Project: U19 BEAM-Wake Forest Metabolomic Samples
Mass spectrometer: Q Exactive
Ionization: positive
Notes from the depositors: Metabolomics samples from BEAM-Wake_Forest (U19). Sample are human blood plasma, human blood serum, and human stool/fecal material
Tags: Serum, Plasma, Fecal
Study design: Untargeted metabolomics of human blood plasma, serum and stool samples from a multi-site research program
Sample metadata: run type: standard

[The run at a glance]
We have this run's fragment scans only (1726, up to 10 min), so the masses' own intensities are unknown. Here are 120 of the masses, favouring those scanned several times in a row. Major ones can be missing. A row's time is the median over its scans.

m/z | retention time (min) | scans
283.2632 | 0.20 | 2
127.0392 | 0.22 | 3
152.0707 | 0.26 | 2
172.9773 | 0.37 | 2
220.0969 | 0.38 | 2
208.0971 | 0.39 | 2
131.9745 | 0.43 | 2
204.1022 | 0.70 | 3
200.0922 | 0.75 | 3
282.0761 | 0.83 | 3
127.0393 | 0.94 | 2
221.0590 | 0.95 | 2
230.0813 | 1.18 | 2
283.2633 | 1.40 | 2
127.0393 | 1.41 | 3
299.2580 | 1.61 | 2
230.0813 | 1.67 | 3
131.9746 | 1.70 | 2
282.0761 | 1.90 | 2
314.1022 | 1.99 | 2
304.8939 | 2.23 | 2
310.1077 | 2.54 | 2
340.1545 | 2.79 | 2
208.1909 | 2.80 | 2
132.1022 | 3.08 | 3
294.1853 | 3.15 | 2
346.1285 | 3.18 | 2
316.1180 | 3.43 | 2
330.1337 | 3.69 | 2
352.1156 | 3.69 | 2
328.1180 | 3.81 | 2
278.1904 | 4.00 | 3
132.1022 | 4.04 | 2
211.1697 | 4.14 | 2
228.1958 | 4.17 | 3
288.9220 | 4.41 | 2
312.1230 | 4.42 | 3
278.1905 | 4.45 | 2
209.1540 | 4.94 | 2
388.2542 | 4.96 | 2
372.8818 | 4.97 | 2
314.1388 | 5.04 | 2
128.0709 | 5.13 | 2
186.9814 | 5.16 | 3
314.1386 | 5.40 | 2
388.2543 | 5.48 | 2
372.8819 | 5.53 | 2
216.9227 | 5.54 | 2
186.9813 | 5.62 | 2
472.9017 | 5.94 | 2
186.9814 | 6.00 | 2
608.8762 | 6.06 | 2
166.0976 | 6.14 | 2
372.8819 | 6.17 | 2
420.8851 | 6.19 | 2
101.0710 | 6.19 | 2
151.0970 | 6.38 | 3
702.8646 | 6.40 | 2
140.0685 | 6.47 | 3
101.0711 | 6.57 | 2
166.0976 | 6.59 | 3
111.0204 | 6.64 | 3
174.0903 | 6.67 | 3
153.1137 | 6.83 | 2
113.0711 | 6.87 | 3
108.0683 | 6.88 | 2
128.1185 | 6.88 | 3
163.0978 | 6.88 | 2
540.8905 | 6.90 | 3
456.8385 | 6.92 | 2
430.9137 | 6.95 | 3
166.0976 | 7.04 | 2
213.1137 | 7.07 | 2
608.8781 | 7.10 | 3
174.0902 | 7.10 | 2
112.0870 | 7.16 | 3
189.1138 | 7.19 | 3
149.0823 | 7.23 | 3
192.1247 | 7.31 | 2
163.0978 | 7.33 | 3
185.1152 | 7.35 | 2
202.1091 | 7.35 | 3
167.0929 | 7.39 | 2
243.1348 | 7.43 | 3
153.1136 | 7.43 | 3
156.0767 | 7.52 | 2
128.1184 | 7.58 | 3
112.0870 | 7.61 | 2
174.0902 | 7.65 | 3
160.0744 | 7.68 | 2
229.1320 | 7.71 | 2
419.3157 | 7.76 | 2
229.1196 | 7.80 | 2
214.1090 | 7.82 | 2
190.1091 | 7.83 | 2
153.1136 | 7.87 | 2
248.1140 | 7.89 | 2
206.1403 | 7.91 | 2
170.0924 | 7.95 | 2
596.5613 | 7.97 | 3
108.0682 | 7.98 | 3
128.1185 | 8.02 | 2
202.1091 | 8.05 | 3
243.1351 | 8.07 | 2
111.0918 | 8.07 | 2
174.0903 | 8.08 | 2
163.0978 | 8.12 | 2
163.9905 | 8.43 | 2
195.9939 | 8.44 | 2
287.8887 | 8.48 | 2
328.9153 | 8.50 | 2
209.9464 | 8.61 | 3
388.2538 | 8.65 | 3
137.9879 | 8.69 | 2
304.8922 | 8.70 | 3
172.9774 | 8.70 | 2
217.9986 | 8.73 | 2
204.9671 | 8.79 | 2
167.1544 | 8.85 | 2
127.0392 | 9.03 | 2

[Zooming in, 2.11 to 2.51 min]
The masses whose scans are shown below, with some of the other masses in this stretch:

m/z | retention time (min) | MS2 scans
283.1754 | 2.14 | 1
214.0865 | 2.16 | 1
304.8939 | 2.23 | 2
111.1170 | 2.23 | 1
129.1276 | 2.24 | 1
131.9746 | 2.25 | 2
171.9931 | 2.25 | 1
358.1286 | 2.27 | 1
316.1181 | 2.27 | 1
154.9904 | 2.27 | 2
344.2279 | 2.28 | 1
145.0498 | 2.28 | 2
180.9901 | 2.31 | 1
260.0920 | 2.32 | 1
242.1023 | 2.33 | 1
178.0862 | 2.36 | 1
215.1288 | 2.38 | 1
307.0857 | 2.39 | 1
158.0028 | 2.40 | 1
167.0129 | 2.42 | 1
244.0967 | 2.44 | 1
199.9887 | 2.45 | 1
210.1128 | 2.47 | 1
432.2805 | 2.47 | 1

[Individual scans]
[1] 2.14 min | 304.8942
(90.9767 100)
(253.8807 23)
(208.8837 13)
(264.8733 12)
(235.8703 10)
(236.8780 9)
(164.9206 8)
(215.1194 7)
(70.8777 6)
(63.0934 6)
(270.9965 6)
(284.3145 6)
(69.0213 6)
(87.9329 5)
Reads as inorganic or metal-containing ion.

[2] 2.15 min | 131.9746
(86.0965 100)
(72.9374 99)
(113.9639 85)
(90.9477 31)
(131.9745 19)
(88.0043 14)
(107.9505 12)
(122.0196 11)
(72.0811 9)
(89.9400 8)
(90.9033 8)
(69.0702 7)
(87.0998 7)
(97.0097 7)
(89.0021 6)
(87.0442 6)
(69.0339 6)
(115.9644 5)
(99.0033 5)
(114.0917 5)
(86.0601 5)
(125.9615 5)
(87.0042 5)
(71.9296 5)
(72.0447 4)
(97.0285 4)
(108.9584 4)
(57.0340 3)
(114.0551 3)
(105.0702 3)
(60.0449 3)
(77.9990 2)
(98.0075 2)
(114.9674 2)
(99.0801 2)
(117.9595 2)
Reads as iron adduct ion (FeC2H6NO2+).

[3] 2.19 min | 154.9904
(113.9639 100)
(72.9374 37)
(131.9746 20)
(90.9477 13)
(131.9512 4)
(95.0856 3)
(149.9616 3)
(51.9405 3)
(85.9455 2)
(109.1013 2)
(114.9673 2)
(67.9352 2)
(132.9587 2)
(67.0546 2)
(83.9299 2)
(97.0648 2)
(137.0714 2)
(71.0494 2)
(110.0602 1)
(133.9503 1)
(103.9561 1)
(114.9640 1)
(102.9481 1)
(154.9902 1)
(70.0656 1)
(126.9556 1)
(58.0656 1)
Reads as inorganic or metal-containing ion.

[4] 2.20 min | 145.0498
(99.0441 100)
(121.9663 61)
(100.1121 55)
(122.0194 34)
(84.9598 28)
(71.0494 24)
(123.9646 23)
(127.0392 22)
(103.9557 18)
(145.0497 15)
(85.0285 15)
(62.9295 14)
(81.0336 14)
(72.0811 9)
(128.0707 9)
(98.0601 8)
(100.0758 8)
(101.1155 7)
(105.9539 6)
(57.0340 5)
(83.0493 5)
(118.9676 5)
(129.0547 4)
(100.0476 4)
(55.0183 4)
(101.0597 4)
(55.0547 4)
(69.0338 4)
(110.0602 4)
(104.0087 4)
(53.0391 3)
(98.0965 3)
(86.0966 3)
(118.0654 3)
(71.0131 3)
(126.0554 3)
Ion formula C6H9O4+; adduct and structure open. Much of the strong signal is not assigned to this ion.

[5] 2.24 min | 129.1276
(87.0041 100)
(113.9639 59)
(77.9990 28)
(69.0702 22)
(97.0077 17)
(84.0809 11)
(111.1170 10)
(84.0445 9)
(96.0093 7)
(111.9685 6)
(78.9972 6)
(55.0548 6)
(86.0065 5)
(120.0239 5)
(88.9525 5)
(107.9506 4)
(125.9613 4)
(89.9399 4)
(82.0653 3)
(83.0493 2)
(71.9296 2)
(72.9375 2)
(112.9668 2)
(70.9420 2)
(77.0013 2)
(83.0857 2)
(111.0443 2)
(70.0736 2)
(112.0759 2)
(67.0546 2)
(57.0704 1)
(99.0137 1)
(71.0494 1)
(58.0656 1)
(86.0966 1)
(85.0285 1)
Mass differences fit H2O to 111.1170. Fragments with one fitting formula: 111.1170 C8H15+, 84.0809 C5H10N+, 69.0702 C5H9+, 55.0548 C4H7+.

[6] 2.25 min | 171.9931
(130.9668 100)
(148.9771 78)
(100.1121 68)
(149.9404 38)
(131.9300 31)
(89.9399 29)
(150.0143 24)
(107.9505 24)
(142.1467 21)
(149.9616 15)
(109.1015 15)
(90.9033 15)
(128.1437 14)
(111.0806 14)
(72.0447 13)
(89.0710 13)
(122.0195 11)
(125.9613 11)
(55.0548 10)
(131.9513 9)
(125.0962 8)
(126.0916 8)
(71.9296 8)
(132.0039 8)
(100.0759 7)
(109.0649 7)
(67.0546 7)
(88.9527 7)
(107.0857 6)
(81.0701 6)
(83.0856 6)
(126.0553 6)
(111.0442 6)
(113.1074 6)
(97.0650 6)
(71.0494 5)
Reads as inorganic or metal-containing ion.

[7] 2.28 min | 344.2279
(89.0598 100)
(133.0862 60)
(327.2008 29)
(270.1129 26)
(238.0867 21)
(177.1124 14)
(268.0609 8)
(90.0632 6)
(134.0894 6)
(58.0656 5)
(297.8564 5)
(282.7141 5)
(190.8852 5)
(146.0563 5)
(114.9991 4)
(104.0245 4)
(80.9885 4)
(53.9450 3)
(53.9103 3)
heptaethylene glycol, OCCOCCOCCOCCOCCOCCOCCO; C14H30O8, [M+NH4]+. No standard was run. Class: Organooxygen compounds. This scan alone may not settle the call.
Candidates for C14H30O8 [M+NH4]+, with the chance of each: heptaethylene glycol, OCCOCCOCCOCCOCCOCCOCCO, p=0.92; something else, p=0.08
Peak assignments: 89.0598 C4H9O2+; 133.0862 C6H13O3+; 177.1124 C8H17O4+; 327.2008 C14H31O8+ (NH3 lost)

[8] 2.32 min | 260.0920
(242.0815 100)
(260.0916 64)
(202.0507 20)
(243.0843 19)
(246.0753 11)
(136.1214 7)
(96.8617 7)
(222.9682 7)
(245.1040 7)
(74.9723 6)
Tentatively droxacin, CCn1cc(C(=O)O)c(=O)c2cc3c(cc21)CCO3 (C14H13NO4, [M+H]+).
Candidates for C14H13NO4 [M+H]+, with the chance of each: droxacin, CCn1cc(C(=O)O)c(=O)c2cc3c(cc21)CCO3, p=0.53; O=C1NC2CC=CC(O)C2c2cc3c(cc21)OCO3, p=0.07; O=C1NC2C(O)CC=CC2c2cc3c(cc21)OCO3, p=0.04; something else, p=0.36
Peak assignments: 202.0507 C11H8NO3+ (C3H6O lost); 242.0815 C14H12NO3+ (H2O lost); 260.0916 C14H14NO4+ precursor

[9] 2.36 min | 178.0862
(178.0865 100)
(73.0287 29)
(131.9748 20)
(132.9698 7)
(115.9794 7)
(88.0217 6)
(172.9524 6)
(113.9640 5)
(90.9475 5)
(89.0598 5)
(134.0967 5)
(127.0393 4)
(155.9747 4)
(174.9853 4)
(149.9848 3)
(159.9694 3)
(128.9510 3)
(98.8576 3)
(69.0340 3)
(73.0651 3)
Best ion formula, uncertain: C10H12NO2+. May be an in-source fragment.

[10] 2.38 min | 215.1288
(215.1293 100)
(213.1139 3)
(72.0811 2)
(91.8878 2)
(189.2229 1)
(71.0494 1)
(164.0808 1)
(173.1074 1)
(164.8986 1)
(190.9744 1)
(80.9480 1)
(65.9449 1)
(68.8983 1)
Best ion formula, uncertain: C11H19O4+. This scan alone may not settle the call.

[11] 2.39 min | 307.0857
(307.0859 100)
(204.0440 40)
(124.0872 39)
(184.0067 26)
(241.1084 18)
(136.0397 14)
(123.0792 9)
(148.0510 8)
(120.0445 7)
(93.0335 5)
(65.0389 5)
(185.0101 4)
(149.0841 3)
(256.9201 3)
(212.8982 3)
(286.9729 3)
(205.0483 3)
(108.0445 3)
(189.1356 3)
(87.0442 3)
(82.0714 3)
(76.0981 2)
[M+H]+ of C13H14N4O3S, probably Cc1cc(C)nc(NS(=O)(=O)c2ccc(NC=O)cc2)n1. Class: Benzene and substituted derivatives.
Candidates for C13H14N4O3S [M+H]+, with the chance of each: Cc1cc(C)nc(NS(=O)(=O)c2ccc(NC=O)cc2)n1, p=0.72; something else, p=0.28
Peak assignments: 65.0389 C5H5+; 87.0442 C4H7O2+; 93.0335 C6H5O+; 108.0445 C6H6NO+ (C7H9N3O2S lost); 120.0445 C7H6NO+ (C6H9N3O2S lost); 123.0792 C6H9N3+•; 124.0872 C6H10N3+ (C7H5NO3S lost); 136.0397 C7H6NO2+ (C6H9N3OS lost); 148.0510 C7H6N3O+ (C6H9NO2S lost); 184.0067 C7H6NO3S+ (C6H9N3 lost); 204.0440 C6H10N3O3S+ (C7H5N lost); 241.1084 C13H13N4O+ (H2O2S lost); 307.0859 C13H15N4O3S+ precursor

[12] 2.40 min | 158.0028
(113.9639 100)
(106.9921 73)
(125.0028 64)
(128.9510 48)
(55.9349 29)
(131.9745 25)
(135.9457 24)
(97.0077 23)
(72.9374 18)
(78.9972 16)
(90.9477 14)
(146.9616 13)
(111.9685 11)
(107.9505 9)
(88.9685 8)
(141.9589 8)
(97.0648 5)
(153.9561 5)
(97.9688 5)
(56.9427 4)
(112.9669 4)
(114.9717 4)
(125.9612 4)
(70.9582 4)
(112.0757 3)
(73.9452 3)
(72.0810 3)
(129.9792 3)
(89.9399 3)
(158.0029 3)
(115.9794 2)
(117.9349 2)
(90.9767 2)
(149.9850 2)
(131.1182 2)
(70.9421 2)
Reads as inorganic or metal-containing ion. This scan alone may not settle the call.

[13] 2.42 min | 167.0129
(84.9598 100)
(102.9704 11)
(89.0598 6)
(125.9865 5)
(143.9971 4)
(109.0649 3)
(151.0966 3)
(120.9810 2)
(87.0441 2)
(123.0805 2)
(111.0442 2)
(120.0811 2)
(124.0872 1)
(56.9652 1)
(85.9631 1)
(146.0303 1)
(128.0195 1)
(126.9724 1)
Reads as inorganic or metal-containing ion.

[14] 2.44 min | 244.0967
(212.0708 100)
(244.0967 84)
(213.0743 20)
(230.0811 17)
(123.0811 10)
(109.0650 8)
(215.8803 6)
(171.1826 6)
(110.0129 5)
C14H14NO3+; most likely C14H13NO3 as [M+H]+. No structure assigned.
Candidates for C14H13NO3 [M+H]+, with the chance of each: methyl 8-oxo-5,6,7,9-tetrahydrocarbazole-3-carboxylate, COC(=O)c1ccc2[nH]c3c(c2c1)CCCC3=O, p=0.16; something else, p=0.84
Peak assignments: 109.0650 C7H9O+ (C7H5NO2 lost); 123.0811 C8H11O+ (C6H3NO2 lost); 212.0708 C13H10NO2+ (CH4O lost); 230.0811 C13H12NO3+ (CH2 lost); 244.0967 C14H14NO3+ precursor

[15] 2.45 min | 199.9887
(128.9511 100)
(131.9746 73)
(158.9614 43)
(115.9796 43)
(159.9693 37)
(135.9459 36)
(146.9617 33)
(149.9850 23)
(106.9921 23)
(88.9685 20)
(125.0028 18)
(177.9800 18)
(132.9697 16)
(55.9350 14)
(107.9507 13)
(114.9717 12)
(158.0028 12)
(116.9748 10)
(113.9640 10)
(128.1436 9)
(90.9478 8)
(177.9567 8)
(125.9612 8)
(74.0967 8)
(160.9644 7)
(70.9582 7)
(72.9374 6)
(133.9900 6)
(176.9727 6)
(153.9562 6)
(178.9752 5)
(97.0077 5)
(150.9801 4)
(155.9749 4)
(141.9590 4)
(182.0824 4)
Reads as inorganic or metal-containing ion.

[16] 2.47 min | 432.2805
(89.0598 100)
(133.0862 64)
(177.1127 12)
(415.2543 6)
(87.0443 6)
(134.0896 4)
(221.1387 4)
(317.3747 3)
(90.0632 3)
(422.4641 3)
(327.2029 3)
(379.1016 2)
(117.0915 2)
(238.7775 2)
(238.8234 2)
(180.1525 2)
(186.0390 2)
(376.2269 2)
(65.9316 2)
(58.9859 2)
[M+NH4]+ of C18H38O10, probably Nonaethylene glycol, OCCOCCOCCOCCOCCOCCOCCOCCOCCO. Class: Organooxygen compounds.
Candidates for C18H38O10 [M+NH4]+, with the chance of each: Nonaethylene glycol, OCCOCCOCCOCCOCCOCCOCCOCCOCCO, p=0.87; something else, p=0.13
Peak assignments: 87.0443 C4H7O2+; 89.0598 C4H9O2+; 133.0862 C6H13O3+; 177.1127 C8H17O4+; 415.2543 C18H39O10+ (NH3 lost)

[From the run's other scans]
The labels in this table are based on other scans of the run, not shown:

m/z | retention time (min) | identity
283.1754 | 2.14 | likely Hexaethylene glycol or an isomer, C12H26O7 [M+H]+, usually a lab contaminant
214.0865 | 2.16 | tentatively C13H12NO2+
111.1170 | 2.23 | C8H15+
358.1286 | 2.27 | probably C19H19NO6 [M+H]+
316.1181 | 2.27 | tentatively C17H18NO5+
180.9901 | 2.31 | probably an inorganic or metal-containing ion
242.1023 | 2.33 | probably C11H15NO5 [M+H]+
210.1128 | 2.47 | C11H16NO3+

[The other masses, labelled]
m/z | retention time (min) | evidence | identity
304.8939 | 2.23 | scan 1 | probably an inorganic or metal-containing ion
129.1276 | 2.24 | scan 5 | no label
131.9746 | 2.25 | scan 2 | probably an iron adduct ion
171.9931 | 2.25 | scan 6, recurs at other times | probably an inorganic or metal-containing ion (perhaps background, or a peak's tail)
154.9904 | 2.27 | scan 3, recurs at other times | probably an inorganic or metal-containing ion (perhaps background, or a peak's tail)
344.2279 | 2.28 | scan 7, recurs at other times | likely heptaethylene glycol, C14H30O8 [M+NH4]+, usually a lab contaminant (perhaps background, or a peak's tail)
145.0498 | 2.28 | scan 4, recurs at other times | probably C6H9O4+ (the spectrum may be mixed) (perhaps background, or a peak's tail)
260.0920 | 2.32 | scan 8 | tentatively droxacin, C14H13NO4 [M+H]+
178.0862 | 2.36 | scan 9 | tentatively C10H12NO2+
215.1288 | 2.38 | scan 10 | tentatively C11H19O4+
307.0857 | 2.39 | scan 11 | likely Cc1cc(C)nc(NS(=O)(=O)c2ccc(NC=O)cc2)n1, C13H14N4O3S [M+H]+
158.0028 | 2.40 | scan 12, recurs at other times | probably an inorganic or metal-containing ion (perhaps background, or a peak's tail)
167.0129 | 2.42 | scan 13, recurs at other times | probably an inorganic or metal-containing ion (perhaps background, or a peak's tail)
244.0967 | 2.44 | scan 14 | probably C14H13NO3 [M+H]+
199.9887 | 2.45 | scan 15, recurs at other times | probably an inorganic or metal-containing ion (perhaps background, or a peak's tail)
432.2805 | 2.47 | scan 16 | likely Nonaethylene glycol, C18H38O10 [M+NH4]+, usually a lab contaminant